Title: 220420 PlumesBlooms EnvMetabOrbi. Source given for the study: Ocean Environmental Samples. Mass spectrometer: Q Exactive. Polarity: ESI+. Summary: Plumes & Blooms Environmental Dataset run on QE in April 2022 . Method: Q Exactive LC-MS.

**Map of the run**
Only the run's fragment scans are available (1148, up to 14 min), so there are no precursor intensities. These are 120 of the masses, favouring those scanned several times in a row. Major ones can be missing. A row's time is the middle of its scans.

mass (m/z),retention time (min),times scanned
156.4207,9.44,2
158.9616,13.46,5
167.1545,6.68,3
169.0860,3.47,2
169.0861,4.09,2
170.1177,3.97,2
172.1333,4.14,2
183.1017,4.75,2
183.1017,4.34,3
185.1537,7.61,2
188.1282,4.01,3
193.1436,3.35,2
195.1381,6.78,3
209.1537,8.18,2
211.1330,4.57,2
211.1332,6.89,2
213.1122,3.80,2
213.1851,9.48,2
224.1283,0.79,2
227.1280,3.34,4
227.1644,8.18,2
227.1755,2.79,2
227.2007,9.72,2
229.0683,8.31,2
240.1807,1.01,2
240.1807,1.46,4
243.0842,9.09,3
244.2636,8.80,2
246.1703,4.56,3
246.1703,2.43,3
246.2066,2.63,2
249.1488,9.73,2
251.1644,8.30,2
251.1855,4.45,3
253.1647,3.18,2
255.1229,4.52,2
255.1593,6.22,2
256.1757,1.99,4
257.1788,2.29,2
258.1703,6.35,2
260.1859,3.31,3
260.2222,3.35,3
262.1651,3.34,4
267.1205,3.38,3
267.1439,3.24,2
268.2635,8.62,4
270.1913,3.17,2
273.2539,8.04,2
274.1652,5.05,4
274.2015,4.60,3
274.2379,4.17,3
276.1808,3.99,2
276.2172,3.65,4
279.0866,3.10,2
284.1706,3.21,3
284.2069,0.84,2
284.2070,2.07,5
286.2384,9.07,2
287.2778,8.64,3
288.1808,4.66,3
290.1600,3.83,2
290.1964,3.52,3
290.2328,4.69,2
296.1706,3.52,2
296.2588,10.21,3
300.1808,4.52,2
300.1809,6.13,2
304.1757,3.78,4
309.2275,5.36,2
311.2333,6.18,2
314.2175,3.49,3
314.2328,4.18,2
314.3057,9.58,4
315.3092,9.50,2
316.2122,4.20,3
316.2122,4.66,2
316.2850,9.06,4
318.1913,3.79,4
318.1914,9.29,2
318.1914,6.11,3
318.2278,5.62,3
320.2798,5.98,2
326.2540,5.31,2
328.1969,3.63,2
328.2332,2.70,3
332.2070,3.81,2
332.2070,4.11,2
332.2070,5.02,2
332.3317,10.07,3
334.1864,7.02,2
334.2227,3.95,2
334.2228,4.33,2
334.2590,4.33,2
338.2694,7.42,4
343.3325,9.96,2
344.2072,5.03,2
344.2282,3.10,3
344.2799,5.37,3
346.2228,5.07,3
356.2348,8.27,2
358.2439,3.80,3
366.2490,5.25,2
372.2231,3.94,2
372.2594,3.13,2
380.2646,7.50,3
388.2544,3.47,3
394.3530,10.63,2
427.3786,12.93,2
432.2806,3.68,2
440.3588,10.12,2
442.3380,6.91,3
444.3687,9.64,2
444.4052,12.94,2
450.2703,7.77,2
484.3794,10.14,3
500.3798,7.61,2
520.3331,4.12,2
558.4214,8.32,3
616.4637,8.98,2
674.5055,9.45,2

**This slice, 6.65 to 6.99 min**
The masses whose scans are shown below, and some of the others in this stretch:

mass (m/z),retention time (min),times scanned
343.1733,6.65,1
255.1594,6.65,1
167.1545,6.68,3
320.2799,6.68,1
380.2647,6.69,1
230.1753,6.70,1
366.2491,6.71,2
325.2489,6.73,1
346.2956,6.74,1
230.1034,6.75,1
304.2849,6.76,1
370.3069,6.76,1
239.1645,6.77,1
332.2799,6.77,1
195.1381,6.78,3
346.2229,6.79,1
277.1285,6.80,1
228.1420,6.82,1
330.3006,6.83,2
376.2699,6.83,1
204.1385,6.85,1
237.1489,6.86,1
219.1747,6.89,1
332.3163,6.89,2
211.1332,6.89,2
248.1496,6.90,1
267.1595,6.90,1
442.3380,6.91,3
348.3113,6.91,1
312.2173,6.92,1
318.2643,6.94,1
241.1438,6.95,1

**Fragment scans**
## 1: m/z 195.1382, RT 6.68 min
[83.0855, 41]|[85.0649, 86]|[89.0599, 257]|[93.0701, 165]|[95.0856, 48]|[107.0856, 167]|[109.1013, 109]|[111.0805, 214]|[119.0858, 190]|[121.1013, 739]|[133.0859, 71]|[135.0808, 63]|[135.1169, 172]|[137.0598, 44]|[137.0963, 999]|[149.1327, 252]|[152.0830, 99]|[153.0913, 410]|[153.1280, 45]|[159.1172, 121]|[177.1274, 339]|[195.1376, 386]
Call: The ion is C12H19O2+. Confidence 1.00.
Peaks: 83.0855 C6H11+; 85.0649 C5H9O+; 93.0701 C7H9+; 95.0856 C7H11+; 107.0856 C8H11+ (loss of C4H8O2); 109.1013 C8H13+ (loss of C4H6O2); 111.0805 C7H11O+ (loss of C5H8O); 119.0858 C9H11+ (loss of C3H8O2); 121.1013 C9H13+ (loss of C3H6O2); 135.0808 C9H11O+ (loss of C3H8O); 135.1169 C10H15+ (loss of C2H4O2); 137.0598 C8H9O2+ (loss of C4H10); 137.0963 C9H13O+ (loss of C3H6O); 149.1327 C11H17+ (loss of CH2O2); 153.0913 C9H13O2+ (loss of C3H6); 153.1280 C10H17O+ (loss of C2H2O); 159.1172 C12H15+ (loss of 2 H2O); 177.1274 C12H17O+ (loss of H2O); 195.1376 C12H19O2+ (precursor)

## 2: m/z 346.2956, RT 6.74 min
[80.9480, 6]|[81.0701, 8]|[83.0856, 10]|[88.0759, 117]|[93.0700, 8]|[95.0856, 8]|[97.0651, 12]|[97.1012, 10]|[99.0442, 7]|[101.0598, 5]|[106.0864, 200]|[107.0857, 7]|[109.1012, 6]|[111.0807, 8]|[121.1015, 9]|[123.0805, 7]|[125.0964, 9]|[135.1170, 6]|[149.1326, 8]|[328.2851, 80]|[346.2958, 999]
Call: The ion is C19H40NO4+. Confidence 0.93.
Peaks: 81.0701 C6H9+; 83.0856 C6H11+; 88.0759 C4H10NO+; 95.0856 C7H11+; 97.0651 C6H9O+; 97.1012 C7H13+; 106.0864 C4H12NO2+; 111.0807 C7H11O+; 121.1015 C9H13+; 125.0964 C8H13O+; 149.1326 C11H17+; 328.2851 C19H38NO3+ (loss of H2O); 346.2958 C19H40NO4+ (precursor)

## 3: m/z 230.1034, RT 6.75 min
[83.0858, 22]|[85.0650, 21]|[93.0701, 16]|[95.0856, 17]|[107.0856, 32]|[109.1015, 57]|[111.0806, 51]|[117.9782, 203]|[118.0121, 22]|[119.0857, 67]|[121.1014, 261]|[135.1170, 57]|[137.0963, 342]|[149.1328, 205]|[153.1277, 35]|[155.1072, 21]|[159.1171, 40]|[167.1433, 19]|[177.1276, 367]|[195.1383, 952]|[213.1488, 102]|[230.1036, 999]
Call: Fragments with one fitting formula: 111.0806 C7H11O+.

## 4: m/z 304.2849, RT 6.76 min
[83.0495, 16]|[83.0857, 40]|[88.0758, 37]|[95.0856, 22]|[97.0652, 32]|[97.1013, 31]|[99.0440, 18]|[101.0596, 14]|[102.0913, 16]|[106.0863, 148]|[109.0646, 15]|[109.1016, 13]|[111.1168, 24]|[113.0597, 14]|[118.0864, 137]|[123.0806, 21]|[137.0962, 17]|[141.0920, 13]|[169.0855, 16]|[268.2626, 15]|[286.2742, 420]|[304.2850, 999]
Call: The ion is C17H38NO3+. Confidence 0.99.
Peaks: 83.0857 C6H11+; 88.0758 C4H10NO+; 95.0856 C7H11+; 97.0652 C6H9O+; 97.1013 C7H13+; 99.0440 C5H7O2+; 106.0863 C4H12NO2+; 111.1168 C8H15+; 118.0864 C5H12NO2+; 137.0962 C9H13O+; 286.2742 C17H36NO2+ (loss of H2O); 304.2850 C17H38NO3+ (precursor)
Possible structures for C17H37NO3 [M+H]+ (probability): CCCCCCCCCCC(O)CCN(CCO)CCO (in silico) (0.06); CCCCCCCCCCCC(O)CN(CCO)CCO (in silico) (0.06); other (0.88)

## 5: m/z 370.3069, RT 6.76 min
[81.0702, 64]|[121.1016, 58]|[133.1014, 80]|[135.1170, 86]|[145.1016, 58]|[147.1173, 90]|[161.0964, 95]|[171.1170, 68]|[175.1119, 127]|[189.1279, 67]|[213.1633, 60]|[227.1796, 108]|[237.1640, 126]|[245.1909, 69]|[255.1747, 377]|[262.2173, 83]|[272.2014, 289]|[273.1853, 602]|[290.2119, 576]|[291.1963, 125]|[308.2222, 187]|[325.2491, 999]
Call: Mass differences fit C2H7N to 325.2491. Fragments with one fitting formula: 147.1173 C11H15+, 145.1016 C11H13+, 135.1170 C10H15+, 133.1014 C10H13+, 121.1016 C9H13+, 81.0702 C6H9+.

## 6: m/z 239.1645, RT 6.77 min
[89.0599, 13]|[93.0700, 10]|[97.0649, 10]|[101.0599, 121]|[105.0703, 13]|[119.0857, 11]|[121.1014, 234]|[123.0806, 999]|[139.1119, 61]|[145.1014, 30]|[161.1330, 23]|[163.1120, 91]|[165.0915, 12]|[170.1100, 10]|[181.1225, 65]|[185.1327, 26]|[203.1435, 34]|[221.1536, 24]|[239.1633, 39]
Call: The ion is C14H23O3+. Confidence 0.97.
Peaks: 101.0599 C5H9O2+; 121.1014 C9H13+; 139.1119 C9H15O+; 163.1120 C11H15O+ (loss of C3H8O2); 181.1225 C11H17O2+ (loss of C3H6O); 239.1633 C14H23O3+ (precursor)

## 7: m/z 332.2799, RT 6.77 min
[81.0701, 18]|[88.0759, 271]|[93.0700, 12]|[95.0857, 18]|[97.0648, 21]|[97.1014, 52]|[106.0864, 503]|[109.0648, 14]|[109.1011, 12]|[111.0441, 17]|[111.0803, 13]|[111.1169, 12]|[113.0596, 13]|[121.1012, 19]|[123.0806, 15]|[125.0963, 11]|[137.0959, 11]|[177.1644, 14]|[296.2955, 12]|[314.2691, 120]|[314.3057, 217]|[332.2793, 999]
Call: Ion C18H38NO4+, likely [M+H]+ of C18H37NO4; structure open. Confidence 0.95. Likely class: Fatty Acyls.
Peaks: 88.0759 C4H10NO+; 97.0648 C6H9O+; 97.1014 C7H13+; 106.0864 C4H12NO2+; 314.2691 C18H36NO3+ (loss of H2O); 332.2793 C18H38NO4+ (precursor)
Possible structures for C18H37NO4 [M+H]+ (probability): O=C(CCCCCCCCCCCCCO)N(CCO)CCO (in silico) (0.07); CCCCCCC(O)CCCCCCC(=O)N(CCO)CCO (in silico) (0.03); other (0.90)

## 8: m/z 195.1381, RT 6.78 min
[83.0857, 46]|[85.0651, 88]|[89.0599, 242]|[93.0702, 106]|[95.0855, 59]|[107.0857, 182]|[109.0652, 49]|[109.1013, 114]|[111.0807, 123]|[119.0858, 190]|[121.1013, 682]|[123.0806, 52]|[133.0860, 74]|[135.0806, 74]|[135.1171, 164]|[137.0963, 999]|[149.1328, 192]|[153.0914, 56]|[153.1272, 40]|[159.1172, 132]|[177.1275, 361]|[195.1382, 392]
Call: The ion is C12H19O2+. Confidence 1.00.
Peaks: 83.0857 C6H11+; 85.0651 C5H9O+; 93.0702 C7H9+; 95.0855 C7H11+; 107.0857 C8H11+ (loss of C4H8O2); 109.0652 C7H9O+ (loss of C5H10O); 109.1013 C8H13+ (loss of C4H6O2); 111.0807 C7H11O+ (loss of C5H8O); 119.0858 C9H11+ (loss of C3H8O2); 121.1013 C9H13+ (loss of C3H6O2); 135.0806 C9H11O+ (loss of C3H8O); 135.1171 C10H15+ (loss of C2H4O2); 137.0963 C9H13O+ (loss of C3H6O); 149.1328 C11H17+ (loss of CH2O2); 153.0914 C9H13O2+ (loss of C3H6); 153.1272 C10H17O+ (loss of C2H2O); 159.1172 C12H15+ (loss of 2 H2O); 177.1275 C12H17O+ (loss of H2O); 195.1382 C12H19O2+ (precursor)

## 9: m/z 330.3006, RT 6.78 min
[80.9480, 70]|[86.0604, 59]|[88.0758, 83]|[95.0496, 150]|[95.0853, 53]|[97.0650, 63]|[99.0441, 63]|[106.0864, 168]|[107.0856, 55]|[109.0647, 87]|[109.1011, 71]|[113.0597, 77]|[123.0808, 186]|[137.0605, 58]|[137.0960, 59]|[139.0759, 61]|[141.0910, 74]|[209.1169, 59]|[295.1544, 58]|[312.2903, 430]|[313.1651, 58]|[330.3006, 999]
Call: Best ion formula, uncertain: C19H40NO3+. Confidence 0.87.
Peaks: 86.0604 C4H8NO+; 88.0758 C4H10NO+; 95.0496 C6H7O+; 95.0853 C7H11+; 97.0650 C6H9O+; 99.0441 C5H7O2+; 106.0864 C4H12NO2+; 107.0856 C8H11+; 109.0647 C7H9O+; 109.1011 C8H13+; 113.0597 C6H9O2+; 137.0960 C9H13O+; 139.0759 C8H11O2+; 141.0910 C8H13O2+; 312.2903 C19H38NO2+ (loss of H2O); 330.3006 C19H40NO3+ (precursor)

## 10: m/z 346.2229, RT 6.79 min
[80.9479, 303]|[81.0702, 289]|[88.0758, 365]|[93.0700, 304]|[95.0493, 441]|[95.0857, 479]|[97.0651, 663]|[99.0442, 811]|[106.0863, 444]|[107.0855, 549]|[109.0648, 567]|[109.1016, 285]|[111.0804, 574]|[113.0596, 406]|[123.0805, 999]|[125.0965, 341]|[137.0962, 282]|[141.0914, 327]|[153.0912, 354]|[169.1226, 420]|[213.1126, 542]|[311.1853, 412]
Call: The ion is C17H32NO6+. Confidence 0.96.
Peaks: 81.0702 C6H9+; 93.0700 C7H9+; 95.0493 C6H7O+; 95.0857 C7H11+; 97.0651 C6H9O+; 99.0442 C5H7O2+; 107.0855 C8H11+; 109.0648 C7H9O+; 109.1016 C8H13+; 111.0804 C7H11O+; 113.0596 C6H9O2+; 125.0965 C8H13O+; 137.0962 C9H13O+; 141.0914 C8H13O2+; 153.0912 C9H13O2+; 169.1226 C10H17O2+; 213.1126 C11H17O4+; 311.1853 C17H27O5+ (loss of H2O + NH3)

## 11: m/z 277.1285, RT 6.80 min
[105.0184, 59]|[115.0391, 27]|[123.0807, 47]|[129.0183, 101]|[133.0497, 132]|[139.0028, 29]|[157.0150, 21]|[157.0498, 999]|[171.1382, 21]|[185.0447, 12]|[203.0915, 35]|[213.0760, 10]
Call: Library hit: Triethyl citrate; C12H20O7; [M+H]+; CCOC(=O)CC(O)(CC(=O)OCC)C(=O)OCC. Stereochemistry is not determined.
Peaks: 105.0184 C3H5O4+; 115.0391 C5H7O3+; 129.0183 C5H5O4+; 133.0497 C5H9O4+; 157.0498 C7H9O4+; 203.0915 C9H15O5+ (loss of C3H6O2); 213.0760 C10H13O5+

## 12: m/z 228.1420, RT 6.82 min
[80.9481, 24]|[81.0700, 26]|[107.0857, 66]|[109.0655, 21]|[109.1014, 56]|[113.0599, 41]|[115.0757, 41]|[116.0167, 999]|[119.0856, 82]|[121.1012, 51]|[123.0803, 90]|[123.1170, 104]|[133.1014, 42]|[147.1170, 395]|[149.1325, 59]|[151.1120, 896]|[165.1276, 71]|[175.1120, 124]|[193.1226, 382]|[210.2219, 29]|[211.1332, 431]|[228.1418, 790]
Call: Fragments with one fitting formula: 165.1276 C11H17O+, 151.1120 C10H15O+, 149.1325 C11H17+, 123.1170 C9H15+, 121.1012 C9H13+, 109.1014 C8H13+, 107.0857 C8H11+.

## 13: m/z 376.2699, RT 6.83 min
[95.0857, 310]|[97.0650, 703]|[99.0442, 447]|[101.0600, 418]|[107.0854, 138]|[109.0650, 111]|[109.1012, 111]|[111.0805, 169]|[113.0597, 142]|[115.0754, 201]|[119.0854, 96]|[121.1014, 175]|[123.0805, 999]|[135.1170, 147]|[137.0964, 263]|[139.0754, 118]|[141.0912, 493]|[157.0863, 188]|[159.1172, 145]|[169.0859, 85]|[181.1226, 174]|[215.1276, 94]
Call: Ion C19H38NO6+, likely [M+NH4]+ of C19H34O6; structure open. Confidence 0.97.
Peaks: 95.0857 C7H11+; 97.0650 C6H9O+; 99.0442 C5H7O2+; 101.0600 C5H9O2+; 107.0854 C8H11+; 109.0650 C7H9O+; 109.1012 C8H13+; 111.0805 C7H11O+; 113.0597 C6H9O2+; 115.0754 C6H11O2+; 119.0854 C9H11+; 121.1014 C9H13+; 135.1170 C10H15+; 137.0964 C9H13O+; 139.0754 C8H11O2+; 141.0912 C8H13O2+; 157.0863 C8H13O3+; 159.1172 C12H15+; 169.0859 C9H13O3+; 181.1226 C11H17O2+; 215.1276 C11H19O4+

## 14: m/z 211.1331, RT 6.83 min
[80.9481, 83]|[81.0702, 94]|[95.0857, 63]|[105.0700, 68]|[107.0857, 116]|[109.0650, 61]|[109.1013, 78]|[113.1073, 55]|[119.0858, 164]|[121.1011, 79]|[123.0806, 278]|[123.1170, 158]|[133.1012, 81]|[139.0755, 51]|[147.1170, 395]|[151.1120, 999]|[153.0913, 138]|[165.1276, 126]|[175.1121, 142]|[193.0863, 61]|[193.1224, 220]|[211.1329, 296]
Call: The ion is C12H19O3+. Confidence 1.00.
Peaks: 81.0702 C6H9+; 95.0857 C7H11+; 105.0700 C8H9+; 107.0857 C8H11+; 109.0650 C7H9O+; 109.1013 C8H13+; 119.0858 C9H11+ (loss of C3H8O3); 121.1011 C9H13+ (loss of C3H6O3); 123.1170 C9H15+ (loss of C3H4O3); 133.1012 C10H13+ (loss of C2H6O3); 139.0755 C8H11O2+ (loss of C4H8O); 147.1170 C11H15+ (loss of CH2O2 + H2O); 151.1120 C10H15O+ (loss of C2H4O2); 153.0913 C9H13O2+ (loss of C3H6O); 165.1276 C11H17O+ (loss of CH2O2); 175.1121 C12H15O+ (loss of 2 H2O); 193.1224 C12H17O2+ (loss of H2O); 211.1329 C12H19O3+ (precursor)

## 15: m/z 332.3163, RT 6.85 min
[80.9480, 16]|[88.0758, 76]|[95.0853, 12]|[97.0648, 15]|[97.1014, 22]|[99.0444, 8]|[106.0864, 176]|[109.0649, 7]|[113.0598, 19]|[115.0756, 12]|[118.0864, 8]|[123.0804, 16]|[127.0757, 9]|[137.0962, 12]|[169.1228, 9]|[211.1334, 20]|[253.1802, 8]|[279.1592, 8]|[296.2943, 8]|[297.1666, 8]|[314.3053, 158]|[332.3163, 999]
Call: Ion C19H42NO3+, likely [M+H]+ of C19H41NO3; structure open. Confidence 0.72.
Peaks: 88.0758 C4H10NO+; 95.0853 C7H11+; 97.0648 C6H9O+; 97.1014 C7H13+; 99.0444 C5H7O2+; 106.0864 C4H12NO2+; 109.0649 C7H9O+; 113.0598 C6H9O2+; 115.0756 C6H11O2+; 118.0864 C5H12NO2+; 127.0757 C7H11O2+; 137.0962 C9H13O+; 169.1228 C10H17O2+; 296.2943 C19H38NO+ (loss of 2 H2O); 314.3053 C19H40NO2+ (loss of H2O); 332.3163 C19H42NO3+ (precursor)

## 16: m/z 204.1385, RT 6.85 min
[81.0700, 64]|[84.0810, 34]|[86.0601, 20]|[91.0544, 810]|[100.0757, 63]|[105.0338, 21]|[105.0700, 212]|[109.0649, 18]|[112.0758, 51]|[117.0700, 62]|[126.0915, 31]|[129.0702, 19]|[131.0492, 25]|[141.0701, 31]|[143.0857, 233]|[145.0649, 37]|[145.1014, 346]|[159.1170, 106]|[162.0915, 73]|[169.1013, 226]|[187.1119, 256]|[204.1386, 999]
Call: The ion is C13H18NO+. Confidence 1.00.
Peaks: 81.0700 C6H9+; 84.0810 C5H10N+; 91.0544 C7H7+; 100.0757 C5H10NO+; 105.0700 C8H9+ (loss of C5H9NO); 112.0758 C6H10NO+ (loss of C7H8); 117.0700 C9H9+ (loss of C4H9NO); 143.0857 C11H11+ (loss of C2H7NO); 145.0649 C10H9O+ (loss of C3H9N); 145.1014 C11H13+ (loss of C2H5NO); 159.1170 C12H15+ (loss of CH3NO); 162.0915 C10H12NO+ (loss of C3H6); 169.1013 C13H13+ (loss of H2O + NH3); 187.1119 C13H15O+ (loss of NH3); 204.1386 C13H18NO+ (precursor)

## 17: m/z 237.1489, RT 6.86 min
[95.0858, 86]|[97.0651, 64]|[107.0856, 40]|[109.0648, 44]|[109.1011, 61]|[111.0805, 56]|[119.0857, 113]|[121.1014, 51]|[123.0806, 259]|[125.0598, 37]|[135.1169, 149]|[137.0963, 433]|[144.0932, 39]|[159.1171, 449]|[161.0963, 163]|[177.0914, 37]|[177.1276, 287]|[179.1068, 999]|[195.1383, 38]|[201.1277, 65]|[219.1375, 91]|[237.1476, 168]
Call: The ion is C14H21O3+. Confidence 1.00.
Peaks: 95.0858 C7H11+; 97.0651 C6H9O+; 109.0648 C7H9O+; 109.1011 C8H13+; 111.0805 C7H11O+; 119.0857 C9H11+; 121.1014 C9H13+; 135.1169 C10H15+; 137.0963 C9H13O+; 159.1171 C12H15+ (loss of C2H6O3); 161.0963 C11H13O+ (loss of C3H8O2); 177.1276 C12H17O+ (loss of C2H4O2); 179.1068 C11H15O2+ (loss of C3H6O); 201.1277 C14H17O+ (loss of 2 H2O); 219.1375 C14H19O2+ (loss of H2O); 237.1476 C14H21O3+ (precursor)

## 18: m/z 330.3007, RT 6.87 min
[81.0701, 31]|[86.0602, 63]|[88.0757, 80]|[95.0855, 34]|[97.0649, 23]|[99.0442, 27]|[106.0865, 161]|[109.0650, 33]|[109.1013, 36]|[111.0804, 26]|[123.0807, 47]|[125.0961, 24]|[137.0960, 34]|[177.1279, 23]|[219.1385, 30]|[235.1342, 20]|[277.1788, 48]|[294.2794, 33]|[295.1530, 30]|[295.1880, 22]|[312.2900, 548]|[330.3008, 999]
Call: The ion is C19H40NO3+. Confidence 1.00.
Peaks: 81.0701 C6H9+; 95.0855 C7H11+; 97.0649 C6H9O+; 99.0442 C5H7O2+; 109.0650 C7H9O+; 109.1013 C8H13+; 111.0804 C7H11O+; 125.0961 C8H13O+; 137.0960 C9H13O+; 177.1279 C12H17O+; 294.2794 C19H36NO+ (loss of 2 H2O); 312.2900 C19H38NO2+ (loss of H2O); 330.3008 C19H40NO3+ (precursor)

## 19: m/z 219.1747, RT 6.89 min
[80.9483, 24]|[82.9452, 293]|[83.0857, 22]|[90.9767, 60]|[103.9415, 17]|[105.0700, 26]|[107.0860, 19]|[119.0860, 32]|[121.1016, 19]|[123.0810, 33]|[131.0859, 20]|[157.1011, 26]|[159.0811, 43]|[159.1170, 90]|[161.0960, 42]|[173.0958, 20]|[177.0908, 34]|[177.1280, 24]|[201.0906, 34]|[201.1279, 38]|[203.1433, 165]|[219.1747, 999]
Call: Best ion formula, uncertain: C15H23O+.

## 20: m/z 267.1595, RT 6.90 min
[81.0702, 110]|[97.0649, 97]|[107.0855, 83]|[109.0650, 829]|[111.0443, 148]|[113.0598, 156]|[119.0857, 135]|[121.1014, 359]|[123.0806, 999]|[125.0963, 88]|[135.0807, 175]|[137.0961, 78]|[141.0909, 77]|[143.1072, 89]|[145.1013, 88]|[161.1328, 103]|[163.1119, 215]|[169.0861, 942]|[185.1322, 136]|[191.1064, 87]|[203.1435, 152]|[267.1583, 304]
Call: The ion is C15H23O4+. Confidence 1.00.
Peaks: 81.0702 C6H9+; 97.0649 C6H9O+; 107.0855 C8H11+; 109.0650 C7H9O+; 111.0443 C6H7O2+; 113.0598 C6H9O2+; 119.0857 C9H11+; 121.1014 C9H13+; 125.0963 C8H13O+; 135.0807 C9H11O+; 137.0961 C9H13O+; 141.0909 C8H13O2+; 143.1072 C8H15O2+; 145.1013 C11H13+; 161.1328 C12H17+; 163.1119 C11H15O+; 169.0861 C9H13O3+ (loss of C6H10O); 185.1322 C14H17+; 191.1064 C12H15O2+ (loss of C3H8O2); 203.1435 C14H19O+ (loss of CH2O2 + H2O); 267.1583 C15H23O4+ (precursor)

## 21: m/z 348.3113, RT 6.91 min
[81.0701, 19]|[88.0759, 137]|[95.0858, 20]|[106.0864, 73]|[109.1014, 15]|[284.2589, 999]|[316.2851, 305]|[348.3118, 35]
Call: The ion is C19H42NO4+. Confidence 0.97.
Peaks: 88.0759 C4H10NO+; 106.0864 C4H12NO2+; 284.2589 C17H34NO2+; 316.2851 C18H38NO3+ (loss of CH4O); 348.3118 C19H42NO4+ (precursor)

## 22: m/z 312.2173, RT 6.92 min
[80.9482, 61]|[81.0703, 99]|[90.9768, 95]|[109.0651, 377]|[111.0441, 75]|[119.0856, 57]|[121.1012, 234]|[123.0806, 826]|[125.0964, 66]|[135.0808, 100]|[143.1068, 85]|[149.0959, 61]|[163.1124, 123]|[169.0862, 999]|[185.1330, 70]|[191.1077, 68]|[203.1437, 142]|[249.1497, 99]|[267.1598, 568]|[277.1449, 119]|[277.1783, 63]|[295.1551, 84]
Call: The ion is C17H30NO4+. Confidence 1.00.
Peaks: 81.0703 C6H9+; 109.0651 C7H9O+; 111.0441 C6H7O2+; 119.0856 C9H11+; 121.1012 C9H13+; 125.0964 C8H13O+; 135.0808 C9H11O+; 143.1068 C8H15O2+; 149.0959 C10H13O+; 163.1124 C11H15O+; 169.0862 C9H13O3+; 185.1330 C14H17+; 203.1437 C14H19O+; 249.1497 C15H21O3+; 267.1598 C15H23O4+ (loss of C2H7N)

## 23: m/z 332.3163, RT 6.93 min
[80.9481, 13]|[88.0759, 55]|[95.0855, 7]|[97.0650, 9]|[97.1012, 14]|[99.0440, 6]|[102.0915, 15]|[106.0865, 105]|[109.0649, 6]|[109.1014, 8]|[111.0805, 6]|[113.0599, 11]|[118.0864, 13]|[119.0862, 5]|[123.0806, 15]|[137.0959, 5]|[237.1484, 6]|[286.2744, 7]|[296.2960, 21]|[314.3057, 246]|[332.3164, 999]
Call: Ion C19H42NO3+, likely [M+H]+ of C19H41NO3; structure open. Confidence 0.74.
Peaks: 88.0759 C4H10NO+; 97.1012 C7H13+; 102.0915 C5H12NO+; 106.0865 C4H12NO2+; 113.0599 C6H9O2+; 118.0864 C5H12NO2+; 296.2960 C19H38NO+ (loss of 2 H2O); 314.3057 C19H40NO2+ (loss of H2O); 332.3164 C19H42NO3+ (precursor)

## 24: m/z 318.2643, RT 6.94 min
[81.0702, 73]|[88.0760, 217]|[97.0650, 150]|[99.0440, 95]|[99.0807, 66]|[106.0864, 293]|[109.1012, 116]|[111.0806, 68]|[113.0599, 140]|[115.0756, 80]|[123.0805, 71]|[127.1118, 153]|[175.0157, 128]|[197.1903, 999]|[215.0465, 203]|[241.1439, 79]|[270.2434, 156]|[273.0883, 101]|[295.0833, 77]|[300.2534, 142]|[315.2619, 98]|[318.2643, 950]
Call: Best ion formula, uncertain: C17H36NO4+. Confidence 0.81.
Peaks: 81.0702 C6H9+; 88.0760 C4H10NO+; 97.0650 C6H9O+; 99.0440 C5H7O2+; 99.0807 C6H11O+; 106.0864 C4H12NO2+; 109.1012 C8H13+; 111.0806 C7H11O+; 113.0599 C6H9O2+; 115.0756 C6H11O2+; 127.1118 C8H15O+; 197.1903 C13H25O+; 270.2434 C16H32NO2+ (loss of CH4O2); 300.2534 C17H34NO3+ (loss of H2O); 318.2643 C17H36NO4+ (precursor)

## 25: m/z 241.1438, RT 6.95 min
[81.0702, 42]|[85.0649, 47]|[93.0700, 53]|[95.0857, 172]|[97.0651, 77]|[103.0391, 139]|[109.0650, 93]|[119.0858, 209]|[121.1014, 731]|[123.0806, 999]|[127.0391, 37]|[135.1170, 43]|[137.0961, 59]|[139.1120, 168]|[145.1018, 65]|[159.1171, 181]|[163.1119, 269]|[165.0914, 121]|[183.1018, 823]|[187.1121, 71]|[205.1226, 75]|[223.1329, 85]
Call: Ion C13H21O4+, likely [M+H]+ of C13H20O4; structure open. Confidence 0.81.
Peaks: 81.0702 C6H9+; 85.0649 C5H9O+; 93.0700 C7H9+; 95.0857 C7H11+; 97.0651 C6H9O+; 103.0391 C4H7O3+; 109.0650 C7H9O+; 119.0858 C9H11+; 121.1014 C9H13+; 135.1170 C10H15+; 137.0961 C9H13O+; 139.1120 C9H15O+; 145.1018 C11H13+; 159.1171 C12H15+; 163.1119 C11H15O+ (loss of C2H6O3); 165.0914 C10H13O2+ (loss of C3H8O2); 183.1018 C10H15O3+ (loss of C3H6O); 187.1121 C13H15O+ (loss of 3 H2O); 205.1226 C13H17O2+ (loss of 2 H2O); 223.1329 C13H19O3+ (loss of H2O)

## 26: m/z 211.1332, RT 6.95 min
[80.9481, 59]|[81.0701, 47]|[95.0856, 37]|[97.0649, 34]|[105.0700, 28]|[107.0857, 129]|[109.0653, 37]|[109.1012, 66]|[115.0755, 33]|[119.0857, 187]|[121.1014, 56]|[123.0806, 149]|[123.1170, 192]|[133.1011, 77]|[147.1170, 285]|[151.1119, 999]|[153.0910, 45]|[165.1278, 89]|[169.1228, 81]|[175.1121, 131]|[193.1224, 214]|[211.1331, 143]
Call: Ion C12H19O3+, likely [M+H]+ of C12H18O3; structure open. Confidence 0.86.
Peaks: 81.0701 C6H9+; 107.0857 C8H11+; 109.1012 C8H13+; 119.0857 C9H11+ (loss of C3H8O3); 121.1014 C9H13+ (loss of C3H6O3); 123.1170 C9H15+ (loss of C3H4O3); 133.1011 C10H13+ (loss of C2H6O3); 147.1170 C11H15+ (loss of CH2O2 + H2O); 151.1119 C10H15O+ (loss of C2H4O2); 153.0910 C9H13O2+ (loss of C3H6O); 165.1278 C11H17O+ (loss of CH2O2); 169.1228 C10H17O2+ (loss of C2H2O); 175.1121 C12H15O+ (loss of 2 H2O); 193.1224 C12H17O2+ (loss of H2O); 211.1331 C12H19O3+ (precursor)

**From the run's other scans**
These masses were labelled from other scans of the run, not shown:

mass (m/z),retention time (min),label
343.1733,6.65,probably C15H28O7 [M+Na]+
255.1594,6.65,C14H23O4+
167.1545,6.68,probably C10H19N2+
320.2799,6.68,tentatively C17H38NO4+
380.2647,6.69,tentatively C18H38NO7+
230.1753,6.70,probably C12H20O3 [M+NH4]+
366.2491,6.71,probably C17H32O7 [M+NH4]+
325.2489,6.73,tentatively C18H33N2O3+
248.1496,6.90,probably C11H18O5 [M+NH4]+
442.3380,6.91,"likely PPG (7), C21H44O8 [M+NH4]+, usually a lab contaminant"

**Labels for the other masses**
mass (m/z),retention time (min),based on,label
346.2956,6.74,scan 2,C19H40NO4+
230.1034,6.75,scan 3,unknown
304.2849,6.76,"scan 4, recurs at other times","C17H38NO3+ (perhaps background, or a peak's tail)"
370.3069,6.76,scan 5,unknown
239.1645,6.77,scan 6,C14H23O3+
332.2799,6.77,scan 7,probably C18H37NO4 [M+H]+
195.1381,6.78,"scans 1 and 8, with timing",probably [M+H-H2O]+ of the molecule that gives 230.1753 (C12H20O3)
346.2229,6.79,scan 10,C17H32NO6+
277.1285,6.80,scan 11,"putatively Triethyl citrate, C12H20O7 [M+H]+, usually a lab contaminant"
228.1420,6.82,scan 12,unknown
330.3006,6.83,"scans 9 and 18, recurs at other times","tentatively C19H40NO3+ (perhaps background, or a peak's tail)"
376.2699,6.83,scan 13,probably C19H34O6 [M+NH4]+
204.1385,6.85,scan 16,C13H18NO+
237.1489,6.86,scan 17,C14H21O3+
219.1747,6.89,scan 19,tentatively C15H23O+
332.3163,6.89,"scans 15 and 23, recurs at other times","probably C19H41NO3 [M+H]+ (perhaps background, or a peak's tail)"
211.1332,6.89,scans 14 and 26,probably C12H18O3 [M+H]+
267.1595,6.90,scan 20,C15H23O4+
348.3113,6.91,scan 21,C19H42NO4+
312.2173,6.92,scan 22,C17H30NO4+
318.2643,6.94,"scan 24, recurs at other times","tentatively C17H36NO4+ (perhaps background, or a peak's tail)"
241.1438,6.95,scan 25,probably C13H20O4 [M+H]+

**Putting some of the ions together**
- At 6.70 min, 2 masses probably come from one molecule, C12H20O3: 230.1753 [M+NH4]+ and 195.1381 [M+H-H2O]+.